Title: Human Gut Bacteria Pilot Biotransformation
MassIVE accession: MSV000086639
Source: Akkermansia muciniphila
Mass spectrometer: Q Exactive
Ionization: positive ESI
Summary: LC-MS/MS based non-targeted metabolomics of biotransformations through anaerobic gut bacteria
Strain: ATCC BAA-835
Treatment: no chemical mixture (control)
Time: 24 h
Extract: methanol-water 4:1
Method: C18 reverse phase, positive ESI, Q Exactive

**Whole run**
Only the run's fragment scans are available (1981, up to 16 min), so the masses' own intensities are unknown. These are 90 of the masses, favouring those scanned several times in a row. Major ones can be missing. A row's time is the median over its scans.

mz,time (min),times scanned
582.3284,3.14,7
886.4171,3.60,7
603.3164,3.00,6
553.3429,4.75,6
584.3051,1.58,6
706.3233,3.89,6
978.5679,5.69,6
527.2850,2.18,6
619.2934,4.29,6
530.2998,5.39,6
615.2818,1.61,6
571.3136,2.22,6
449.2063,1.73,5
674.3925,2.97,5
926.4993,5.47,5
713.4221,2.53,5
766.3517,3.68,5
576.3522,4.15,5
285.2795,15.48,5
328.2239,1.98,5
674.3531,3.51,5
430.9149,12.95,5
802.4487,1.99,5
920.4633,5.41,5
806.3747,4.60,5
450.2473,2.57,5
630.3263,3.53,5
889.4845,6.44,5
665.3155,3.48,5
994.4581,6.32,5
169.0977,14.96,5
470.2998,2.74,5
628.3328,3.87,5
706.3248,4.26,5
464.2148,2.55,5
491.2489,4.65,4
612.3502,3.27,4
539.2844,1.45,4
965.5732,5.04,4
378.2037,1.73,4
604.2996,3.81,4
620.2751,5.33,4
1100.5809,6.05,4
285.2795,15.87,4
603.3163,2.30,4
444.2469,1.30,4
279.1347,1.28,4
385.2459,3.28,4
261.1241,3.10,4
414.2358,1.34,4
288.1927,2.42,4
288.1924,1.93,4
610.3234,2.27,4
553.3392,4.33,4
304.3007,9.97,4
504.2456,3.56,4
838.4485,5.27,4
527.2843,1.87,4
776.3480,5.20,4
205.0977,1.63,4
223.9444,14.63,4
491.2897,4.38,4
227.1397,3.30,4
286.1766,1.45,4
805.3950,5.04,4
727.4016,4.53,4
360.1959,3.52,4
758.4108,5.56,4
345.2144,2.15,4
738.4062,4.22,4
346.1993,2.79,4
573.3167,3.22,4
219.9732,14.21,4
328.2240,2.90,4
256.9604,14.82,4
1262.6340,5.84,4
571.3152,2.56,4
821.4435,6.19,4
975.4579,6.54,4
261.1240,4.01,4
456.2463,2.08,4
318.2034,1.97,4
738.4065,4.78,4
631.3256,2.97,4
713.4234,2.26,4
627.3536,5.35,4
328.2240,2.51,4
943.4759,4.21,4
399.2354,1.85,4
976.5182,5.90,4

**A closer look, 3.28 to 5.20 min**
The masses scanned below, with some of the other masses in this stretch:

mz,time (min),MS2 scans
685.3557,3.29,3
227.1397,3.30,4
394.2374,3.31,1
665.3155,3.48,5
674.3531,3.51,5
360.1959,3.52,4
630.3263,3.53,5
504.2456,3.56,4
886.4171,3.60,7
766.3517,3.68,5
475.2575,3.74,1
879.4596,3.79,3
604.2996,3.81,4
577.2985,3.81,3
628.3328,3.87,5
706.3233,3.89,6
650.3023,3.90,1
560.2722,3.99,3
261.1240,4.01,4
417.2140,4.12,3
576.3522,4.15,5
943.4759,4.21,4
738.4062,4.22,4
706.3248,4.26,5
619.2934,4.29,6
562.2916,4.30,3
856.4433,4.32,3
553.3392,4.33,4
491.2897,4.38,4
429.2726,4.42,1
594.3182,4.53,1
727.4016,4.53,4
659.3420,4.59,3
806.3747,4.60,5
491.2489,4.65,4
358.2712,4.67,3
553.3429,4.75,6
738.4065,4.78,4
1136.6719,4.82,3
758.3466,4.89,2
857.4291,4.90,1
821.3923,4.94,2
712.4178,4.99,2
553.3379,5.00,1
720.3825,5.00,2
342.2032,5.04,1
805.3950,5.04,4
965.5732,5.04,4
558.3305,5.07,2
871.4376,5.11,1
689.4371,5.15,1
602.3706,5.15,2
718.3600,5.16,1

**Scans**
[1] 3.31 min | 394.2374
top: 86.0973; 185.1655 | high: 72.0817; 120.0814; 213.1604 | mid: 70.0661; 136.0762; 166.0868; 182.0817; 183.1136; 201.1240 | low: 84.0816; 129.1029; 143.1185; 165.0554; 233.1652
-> Fragments with one fitting formula: 136.0762 C8H10NO+, 120.0814 C8H10N+, 86.0973 C5H12N+, 72.0817 C4H10N+. Formula: undetermined. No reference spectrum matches.

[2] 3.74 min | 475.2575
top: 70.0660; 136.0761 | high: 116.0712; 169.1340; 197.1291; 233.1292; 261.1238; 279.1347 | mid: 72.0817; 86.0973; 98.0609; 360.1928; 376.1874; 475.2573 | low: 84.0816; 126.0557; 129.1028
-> Likely formula C24H34N4O6 ([M+H]+, ion C24H35N4O6+). Class: Polypeptides.
Ranked candidates for C24H34N4O6 [M+H]+: CC(C)C(N)C(=O)N1CCCC1C(=O)NC(Cc1ccc(O)cc1)C(=O)N1CCCC1C(=O)O (in silico) 0.19 | not listed 0.81
Peaks: 70.0660 = C4H8N+ | 72.0817 = C4H10N+ | 86.0973 = C5H12N+ | 98.0609 = C5H8NO+ | 116.0712 = C5H10NO2+ | 136.0761 = C8H10NO+ | 169.1340 = C9H17N2O+ | 197.1291 = C10H17N2O2+ | 233.1292 = C13H17N2O2+ | 261.1238 = C14H17N2O3+ | 279.1347 = C14H19N2O4+ | 360.1928 = C19H26N3O4+ | 376.1874 = C19H26N3O5+ | 475.2573 = C24H35N4O6+ precursor

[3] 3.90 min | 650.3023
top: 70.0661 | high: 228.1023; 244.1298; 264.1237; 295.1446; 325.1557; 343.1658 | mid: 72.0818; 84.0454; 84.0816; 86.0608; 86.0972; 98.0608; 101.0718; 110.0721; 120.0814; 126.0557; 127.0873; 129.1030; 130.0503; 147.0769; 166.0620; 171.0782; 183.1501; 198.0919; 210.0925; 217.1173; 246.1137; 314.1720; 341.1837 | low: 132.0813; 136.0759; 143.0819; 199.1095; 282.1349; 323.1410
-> Fragments with one fitting formula: 147.0769 C5H11N2O3+, 130.0503 C5H8NO3+, 129.1030 C6H13N2O+, 127.0873 C6H11N2O+, 126.0557 C6H8NO2+, 120.0814 C8H10N+, 110.0721 C5H8N3+, 101.0718 C4H9N2O+, 98.0608 C5H8NO+, 86.0972 C5H12N+, 86.0608 C4H8NO+, 84.0816 C5H10N+. Formula: undetermined. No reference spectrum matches.

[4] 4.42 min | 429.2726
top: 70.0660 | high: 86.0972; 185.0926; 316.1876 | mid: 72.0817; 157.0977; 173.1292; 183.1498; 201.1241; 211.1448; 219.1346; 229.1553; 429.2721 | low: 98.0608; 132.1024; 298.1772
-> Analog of diprotin A (CCC(C)C(N)C(=O)N1CCCC1C(=O)NC(C(=O)O)C(C)CC); mass difference +87.0320, +C3H5NO2. (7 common, 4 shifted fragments) Formula C20H36N4O6, [M+H]+. The link is tentative.
Peaks: 70.0660 = C4H8N+ | 72.0817 = C4H10N+ | 86.0972 = C5H12N+ | 98.0608 = C5H8NO+ | 132.1024 = C6H14NO2+ | 157.0977 = C7H13N2O2+ | 173.1292 = C8H17N2O2+ | 183.1498 = C10H19N2O+ | 185.0926 = C8H13N2O3+ | 211.1448 = C11H19N2O2+ | 219.1346 = C9H19N2O4+ | 229.1553 = C11H21N2O3+ | 298.1772 = C14H24N3O4+ | 316.1876 = C14H26N3O5+ | 429.2721 = C20H37N4O6+ precursor

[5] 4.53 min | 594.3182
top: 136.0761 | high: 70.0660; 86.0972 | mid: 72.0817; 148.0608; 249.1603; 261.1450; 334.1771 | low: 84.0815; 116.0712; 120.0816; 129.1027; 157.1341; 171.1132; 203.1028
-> Fragments with one fitting formula: 136.0761 C8H10NO+, 86.0972 C5H12N+, 70.0660 C4H8N+. Formula: undetermined. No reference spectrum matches.

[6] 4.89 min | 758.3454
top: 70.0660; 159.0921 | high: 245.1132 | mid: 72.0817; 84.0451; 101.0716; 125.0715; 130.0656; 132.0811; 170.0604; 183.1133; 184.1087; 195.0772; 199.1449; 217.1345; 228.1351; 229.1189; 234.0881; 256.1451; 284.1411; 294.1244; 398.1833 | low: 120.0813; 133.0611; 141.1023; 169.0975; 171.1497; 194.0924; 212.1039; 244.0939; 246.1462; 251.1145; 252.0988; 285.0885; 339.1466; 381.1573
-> Ion formula probably C34H48N9O11+.
Peaks: 70.0660 = C4H8N+ | 72.0817 = C4H10N+ | 84.0451 = C4H6NO+ | 101.0716 = C4H9N2O+ | 120.0813 = C8H10N+ | 125.0715 = C6H9N2O+ | 130.0656 = C9H8N+ | 132.0811 = C9H10N+ | 159.0921 = C10H11N2+ | 169.0975 = C8H13N2O2+ | 170.0604 = C11H8NO+ | 171.1497 = C9H19N2O+ | 183.1133 = C9H15N2O2+ | 184.1087 = C8H14N3O2+ | 195.0772 = C9H11N2O3+ | 199.1449 = C10H19N2O2+ | 212.1039 = C9H14N3O3+ | 217.1345 = C13H17N2O+ | 228.1351 = C10H18N3O3+ | 229.1189 = C10H17N2O4+ | 234.0881 = C11H12N3O3+ | 244.0939 = C9H14N3O5+ | 245.1132 = C8H15N5O4+• | 256.1451 = C15H18N3O+ | 284.1411 = C16H18N3O2+ | 294.1244 = C17H16N3O2+ | 339.1466 = C18H19N4O3+

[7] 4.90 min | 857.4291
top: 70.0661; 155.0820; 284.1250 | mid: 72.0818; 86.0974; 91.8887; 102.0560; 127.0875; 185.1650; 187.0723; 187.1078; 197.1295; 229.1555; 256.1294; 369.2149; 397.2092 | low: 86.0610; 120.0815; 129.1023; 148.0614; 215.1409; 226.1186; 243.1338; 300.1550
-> Fragments with one fitting formula: 155.0820 C7H11N2O2+, 127.0875 C6H11N2O+, 102.0560 C4H8NO2+, 86.0974 C5H12N+. Formula: undetermined. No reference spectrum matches.

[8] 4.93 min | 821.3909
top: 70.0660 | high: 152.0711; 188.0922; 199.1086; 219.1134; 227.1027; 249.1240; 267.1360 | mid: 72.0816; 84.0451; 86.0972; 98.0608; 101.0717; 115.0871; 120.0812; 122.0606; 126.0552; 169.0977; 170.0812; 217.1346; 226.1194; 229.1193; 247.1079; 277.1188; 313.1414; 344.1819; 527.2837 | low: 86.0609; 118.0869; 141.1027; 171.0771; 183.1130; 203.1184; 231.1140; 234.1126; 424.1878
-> Ion formula probably C37H57N8O11S+. The call may need more than this one scan.
Ranked candidates for C37H56N8O11S [M+H]+: CCC(C)C(NC(=O)C1CCCN1C(=O)C(CCSC)NC(=O)C(N)CC(=O)O)C(=O)NC(CCC(N)=O)C(=O)NC(C)C(=O)NC(Cc1ccccc1)C(=O)O 0.12 | not listed 0.88
Peaks: 70.0660 = C4H8N+ | 72.0816 = C4H10N+ | 84.0451 = C4H6NO+ | 86.0972 = C5H12N+ | 98.0608 = C5H8NO+ | 101.0717 = C4H9N2O+ | 115.0871 = C5H11N2O+ | 118.0869 = C5H12NO2+ | 120.0812 = C8H10N+ | 122.0606 = C7H8NO+ | 126.0552 = C6H8NO2+ | 141.1027 = C7H13N2O+ | 170.0812 = C8H12NO3+ | 188.0922 = C8H14NO4+ | 203.1184 = C12H15N2O+ | 217.1346 = C13H17N2O+ | 226.1194 = C10H16N3O3+ | 227.1027 = C10H15N2O4+ | 247.1079 = C13H15N2O3+ | 249.1240 = C13H17N2O3+ | 277.1188 = C14H17N2O4+

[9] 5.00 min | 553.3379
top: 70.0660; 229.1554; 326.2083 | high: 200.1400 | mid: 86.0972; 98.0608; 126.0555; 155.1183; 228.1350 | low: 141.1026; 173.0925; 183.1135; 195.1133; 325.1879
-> [M+H]+ of C26H44N6O7; a weak lead is CCC(C)C(NC(=O)C(N)CC(N)=O)C(=O)N1CCCC1C(=O)N1CCCC1C(=O)NC(CC(C)C)C(=O)O or something close to it. Class: Polypeptides. This scan alone may not settle the call.
Peaks: 70.0660 = C4H8N+ | 86.0972 = C5H12N+ | 98.0608 = C5H8NO+ | 126.0555 = C6H8NO2+ | 155.1183 = C8H15N2O+ | 183.1135 = C9H15N2O2+ | 195.1133 = C10H15N2O2+ | 200.1400 = C9H18N3O2+ | 228.1350 = C10H18N3O3+ | 229.1554 = C11H21N2O3+ | 326.2083 = C16H28N3O4+

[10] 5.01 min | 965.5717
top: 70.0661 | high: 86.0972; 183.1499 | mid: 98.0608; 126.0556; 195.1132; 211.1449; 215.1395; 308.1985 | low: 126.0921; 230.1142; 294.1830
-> Ion formula probably C45H77N10O13+.
Ranked candidates for C45H76N10O13 [M+H]+: CCC(C)C(N)C(=O)N1CCCC1C(=O)N1CCCC1C(=O)NC(CC(C)C)C(=O)NC(C(=O)NC(CCC(N)=O)C(=O)NC(C(=O)N1CCCC1C(=O)NC(C(=O)O)C(C)C)C(C)O)C(C)O 0.12 | not listed 0.88
Peaks: 70.0661 = C4H8N+ | 86.0972 = C5H12N+ | 98.0608 = C5H8NO+ | 126.0556 = C6H8NO2+ | 126.0921 = C7H12NO+ | 183.1499 = C10H19N2O+ | 195.1132 = C10H15N2O2+ | 211.1449 = C11H19N2O2+ | 215.1395 = C10H19N2O3+ | 230.1142 = C9H16N3O4+ | 308.1985 = C16H26N3O3+

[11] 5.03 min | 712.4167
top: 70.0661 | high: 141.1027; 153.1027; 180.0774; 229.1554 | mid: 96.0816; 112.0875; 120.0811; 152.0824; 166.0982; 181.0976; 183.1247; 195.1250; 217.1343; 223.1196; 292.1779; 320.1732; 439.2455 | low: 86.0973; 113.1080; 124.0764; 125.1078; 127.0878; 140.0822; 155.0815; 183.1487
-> Fragments with one fitting formula: 166.0982 C8H12N3O+, 153.1027 C8H13N2O+, 152.0824 C7H10N3O+, 141.1027 C7H13N2O+, 120.0811 C8H10N+, 112.0875 C5H10N3+, 96.0816 C6H10N+. Formula: undetermined. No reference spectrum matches.

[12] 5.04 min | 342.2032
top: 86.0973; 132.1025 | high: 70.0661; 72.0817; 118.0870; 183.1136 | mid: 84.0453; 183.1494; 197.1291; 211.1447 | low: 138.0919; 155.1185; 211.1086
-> Likely formula C16H27N3O5 ([M+H]+, ion C16H28N3O5+). Class: Carboxylic acids and derivatives.
Ranked candidates for C16H27N3O5 [M+H]+: CC(C)CC(NC(=O)C(NC(=O)C1CCC(=O)N1)C(C)C)C(=O)O (in silico) 0.09 | CCC(C)C(NC(=O)C(NC(=O)C1CCC(=O)N1)C(C)C)C(=O)O (in silico) 0.04 | not listed 0.87
Peaks: 70.0661 = C4H8N+ | 72.0817 = C4H10N+ | 84.0453 = C4H6NO+ | 86.0973 = C5H12N+ | 118.0870 = C5H12NO2+ | 132.1025 = C6H14NO2+ | 183.1136 = C9H15N2O2+ | 183.1494 = C10H19N2O+ | 197.1291 = C10H17N2O2+ | 211.1086 = C10H15N2O3+ | 211.1447 = C11H19N2O2+

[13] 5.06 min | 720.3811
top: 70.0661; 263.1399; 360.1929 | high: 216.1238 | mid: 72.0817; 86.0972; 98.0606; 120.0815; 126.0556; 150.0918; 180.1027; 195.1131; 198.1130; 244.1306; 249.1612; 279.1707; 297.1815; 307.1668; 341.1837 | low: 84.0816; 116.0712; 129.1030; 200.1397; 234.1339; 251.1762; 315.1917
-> Fragments with one fitting formula: 150.0918 C9H12NO+, 126.0556 C6H8NO2+, 120.0815 C8H10N+, 98.0606 C5H8NO+, 86.0972 C5H12N+. Formula: undetermined. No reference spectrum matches.

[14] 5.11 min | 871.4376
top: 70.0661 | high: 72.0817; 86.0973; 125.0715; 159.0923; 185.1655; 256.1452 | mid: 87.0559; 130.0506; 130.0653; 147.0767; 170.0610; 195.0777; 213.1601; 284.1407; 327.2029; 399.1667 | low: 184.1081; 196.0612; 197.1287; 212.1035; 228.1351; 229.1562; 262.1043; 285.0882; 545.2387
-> Likely formula C40H58N10O12 ([M+H]+, ion C40H59N10O12+).
Peaks: 70.0661 = C4H8N+ | 72.0817 = C4H10N+ | 86.0973 = C5H12N+ | 87.0559 = C3H7N2O+ | 125.0715 = C6H9N2O+ | 130.0506 = C5H8NO3+ | 130.0653 = C9H8N+ | 147.0767 = C5H11N2O3+ | 159.0923 = C10H11N2+ | 170.0610 = C11H8NO+ | 185.1655 = C10H21N2O+ | 195.0777 = C9H11N2O3+ | 196.0612 = C9H10NO4+ | 212.1035 = C9H14N3O3+ | 213.1601 = C11H21N2O2+ | 228.1351 = C10H18N3O3+ | 256.1452 = C15H18N3O+ | 284.1407 = C16H18N3O2+

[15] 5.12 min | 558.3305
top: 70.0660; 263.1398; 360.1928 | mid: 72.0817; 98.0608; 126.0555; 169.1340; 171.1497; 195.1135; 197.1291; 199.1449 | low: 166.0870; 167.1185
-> Likely CC(C)C(N)C(=O)NC(C(=O)N1CCCC1C(=O)N1CCCC1C(=O)NC(Cc1ccccc1)C(=O)O)C(C)C or a close isomer (C29H43N5O6, [M+H]+). Class: Polypeptides.
Peaks: 70.0660 = C4H8N+ | 72.0817 = C4H10N+ | 98.0608 = C5H8NO+ | 126.0555 = C6H8NO2+ | 169.1340 = C9H17N2O+ | 171.1497 = C9H19N2O+ | 195.1135 = C10H15N2O2+ | 197.1291 = C10H17N2O2+ | 199.1449 = C10H19N2O2+ | 263.1398 = C14H19N2O3+ | 360.1928 = C19H26N3O4+

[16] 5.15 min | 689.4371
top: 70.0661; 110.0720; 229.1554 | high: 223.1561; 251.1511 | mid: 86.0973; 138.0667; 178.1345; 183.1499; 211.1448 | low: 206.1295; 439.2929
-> [M+H]+ of C34H56N8O7; a weak lead is CC(C)CC(NC(=O)C1CCCN1C(=O)C(CC(C)C)NC(=O)C1CCCN1C(=O)C(CC(C)C)NC(=O)C(N)Cc1cnc[nH]1)C(=O)O or something close to it.
Ranked candidates for C34H56N8O7 [M+H]+: CC(C)CC(NC(=O)C1CCCN1C(=O)C(CC(C)C)NC(=O)C1CCCN1C(=O)C(CC(C)C)NC(=O)C(N)Cc1cnc[nH]1)C(=O)O 0.31 | CC(C)CC(N)C(=O)NC(Cc1cnc[nH]1)C(=O)NC(CC(C)C)C(=O)N1CCCC1C(=O)NC(CC(C)C)C(=O)N1CCCC1C(=O)O 0.04 | not listed 0.65
Peaks: 70.0661 = C4H8N+ | 86.0973 = C5H12N+ | 110.0720 = C5H8N3+ | 138.0667 = C6H8N3O+ | 178.1345 = C10H16N3+ | 183.1499 = C10H19N2O+ | 206.1295 = C11H16N3O+ | 211.1448 = C11H19N2O2+ | 223.1561 = C11H19N4O+ | 229.1554 = C11H21N2O3+ | 251.1511 = C12H19N4O2+

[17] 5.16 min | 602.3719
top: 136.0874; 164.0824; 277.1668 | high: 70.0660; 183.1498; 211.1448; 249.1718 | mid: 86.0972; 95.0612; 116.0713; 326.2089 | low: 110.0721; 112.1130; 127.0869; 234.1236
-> Fragments with one fitting formula: 136.0874 C7H10N3+, 116.0713 C5H10NO2+, 95.0612 C5H7N2+, 86.0972 C5H12N+, 70.0660 C4H8N+. Formula: undetermined. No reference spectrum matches.

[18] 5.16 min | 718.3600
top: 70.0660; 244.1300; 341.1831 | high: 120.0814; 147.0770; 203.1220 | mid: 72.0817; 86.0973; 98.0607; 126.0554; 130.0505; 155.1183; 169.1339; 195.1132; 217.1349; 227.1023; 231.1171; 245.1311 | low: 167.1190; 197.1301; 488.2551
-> [M+H]+ of C34H51N7O8S; a weak lead is CSCCC(NC(=O)C(N)C(C)C)C(=O)NC(Cc1ccccc1)C(=O)N1CCCC1C(=O)N1CCCC1C(=O)NC(CCC(N)=O)C(=O)O or something close to it. Class: Polypeptides.
Peaks: 70.0660 = C4H8N+ | 72.0817 = C4H10N+ | 86.0973 = C5H12N+ | 98.0607 = C5H8NO+ | 120.0814 = C8H10N+ | 126.0554 = C6H8NO2+ | 130.0505 = C5H8NO3+ | 147.0770 = C5H11N2O3+ | 155.1183 = C8H15N2O+ | 169.1339 = C9H17N2O+ | 195.1132 = C10H15N2O2+ | 203.1220 = C9H19N2OS+ | 217.1349 = C13H17N2O+ | 244.1300 = C10H18N3O4+ | 341.1831 = C15H25N4O5+

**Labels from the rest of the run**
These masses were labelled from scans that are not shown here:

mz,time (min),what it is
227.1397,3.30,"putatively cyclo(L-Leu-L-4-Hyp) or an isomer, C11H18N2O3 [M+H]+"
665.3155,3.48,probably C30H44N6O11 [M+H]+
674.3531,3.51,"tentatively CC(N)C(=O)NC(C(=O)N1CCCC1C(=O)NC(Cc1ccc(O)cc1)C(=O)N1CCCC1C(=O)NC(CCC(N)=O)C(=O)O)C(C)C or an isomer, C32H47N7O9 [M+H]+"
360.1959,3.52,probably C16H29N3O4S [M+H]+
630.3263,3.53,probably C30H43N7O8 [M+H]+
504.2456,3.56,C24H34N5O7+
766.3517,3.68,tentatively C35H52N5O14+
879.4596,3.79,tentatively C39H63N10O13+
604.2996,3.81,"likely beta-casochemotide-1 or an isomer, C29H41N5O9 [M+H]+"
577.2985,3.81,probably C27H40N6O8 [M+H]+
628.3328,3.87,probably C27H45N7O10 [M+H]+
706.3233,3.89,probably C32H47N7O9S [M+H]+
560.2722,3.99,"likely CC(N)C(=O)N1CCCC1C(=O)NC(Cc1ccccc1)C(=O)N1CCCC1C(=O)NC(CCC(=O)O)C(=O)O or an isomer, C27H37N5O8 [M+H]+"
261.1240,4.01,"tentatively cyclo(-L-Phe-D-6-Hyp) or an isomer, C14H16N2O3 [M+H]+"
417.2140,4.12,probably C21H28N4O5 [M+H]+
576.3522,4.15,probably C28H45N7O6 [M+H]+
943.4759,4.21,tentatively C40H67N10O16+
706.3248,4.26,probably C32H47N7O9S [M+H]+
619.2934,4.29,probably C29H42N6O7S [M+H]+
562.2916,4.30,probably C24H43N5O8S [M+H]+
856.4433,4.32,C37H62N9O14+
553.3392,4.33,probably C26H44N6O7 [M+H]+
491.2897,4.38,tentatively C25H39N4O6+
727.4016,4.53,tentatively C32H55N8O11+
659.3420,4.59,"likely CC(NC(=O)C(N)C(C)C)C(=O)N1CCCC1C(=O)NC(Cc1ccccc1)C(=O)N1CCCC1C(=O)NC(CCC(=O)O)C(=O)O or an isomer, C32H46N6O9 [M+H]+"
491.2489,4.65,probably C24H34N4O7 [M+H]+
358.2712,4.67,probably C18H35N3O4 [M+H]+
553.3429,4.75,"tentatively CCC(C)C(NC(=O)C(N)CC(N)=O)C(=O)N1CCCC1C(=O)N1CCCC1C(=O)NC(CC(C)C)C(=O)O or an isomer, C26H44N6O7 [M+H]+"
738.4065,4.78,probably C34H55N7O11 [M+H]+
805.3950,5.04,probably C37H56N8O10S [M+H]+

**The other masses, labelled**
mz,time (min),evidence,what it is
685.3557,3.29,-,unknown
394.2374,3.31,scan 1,unknown
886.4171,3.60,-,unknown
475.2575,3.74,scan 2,probably C24H34N4O6 [M+H]+
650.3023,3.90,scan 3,unknown
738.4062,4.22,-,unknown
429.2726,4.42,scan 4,probably C20H36N4O6 [M+H]+
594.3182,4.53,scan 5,unknown
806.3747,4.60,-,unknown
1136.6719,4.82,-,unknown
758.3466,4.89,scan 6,tentatively C34H48N9O11+
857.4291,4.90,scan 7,unknown
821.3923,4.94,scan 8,tentatively C37H57N8O11S+
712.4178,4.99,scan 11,unknown
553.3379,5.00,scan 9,"tentatively CCC(C)C(NC(=O)C(N)CC(N)=O)C(=O)N1CCCC1C(=O)N1CCCC1C(=O)NC(CC(C)C)C(=O)O or an isomer, C26H44N6O7 [M+H]+"
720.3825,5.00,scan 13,unknown
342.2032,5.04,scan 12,probably C16H27N3O5 [M+H]+
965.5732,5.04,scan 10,tentatively C45H77N10O13+
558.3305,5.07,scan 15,"likely CC(C)C(N)C(=O)NC(C(=O)N1CCCC1C(=O)N1CCCC1C(=O)NC(Cc1ccccc1)C(=O)O)C(C)C or an isomer, C29H43N5O6 [M+H]+"
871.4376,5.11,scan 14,probably C40H58N10O12 [M+H]+
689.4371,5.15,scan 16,"tentatively CC(C)CC(NC(=O)C1CCCN1C(=O)C(CC(C)C)NC(=O)C1CCCN1C(=O)C(CC(C)C)NC(=O)C(N)Cc1cnc[nH]1)C(=O)O or an isomer, C34H56N8O7 [M+H]+"
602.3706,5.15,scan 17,unknown
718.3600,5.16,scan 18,"tentatively CSCCC(NC(=O)C(N)C(C)C)C(=O)NC(Cc1ccccc1)C(=O)N1CCCC1C(=O)N1CCCC1C(=O)NC(CCC(N)=O)C(=O)O or an isomer, C34H51N7O8S [M+H]+"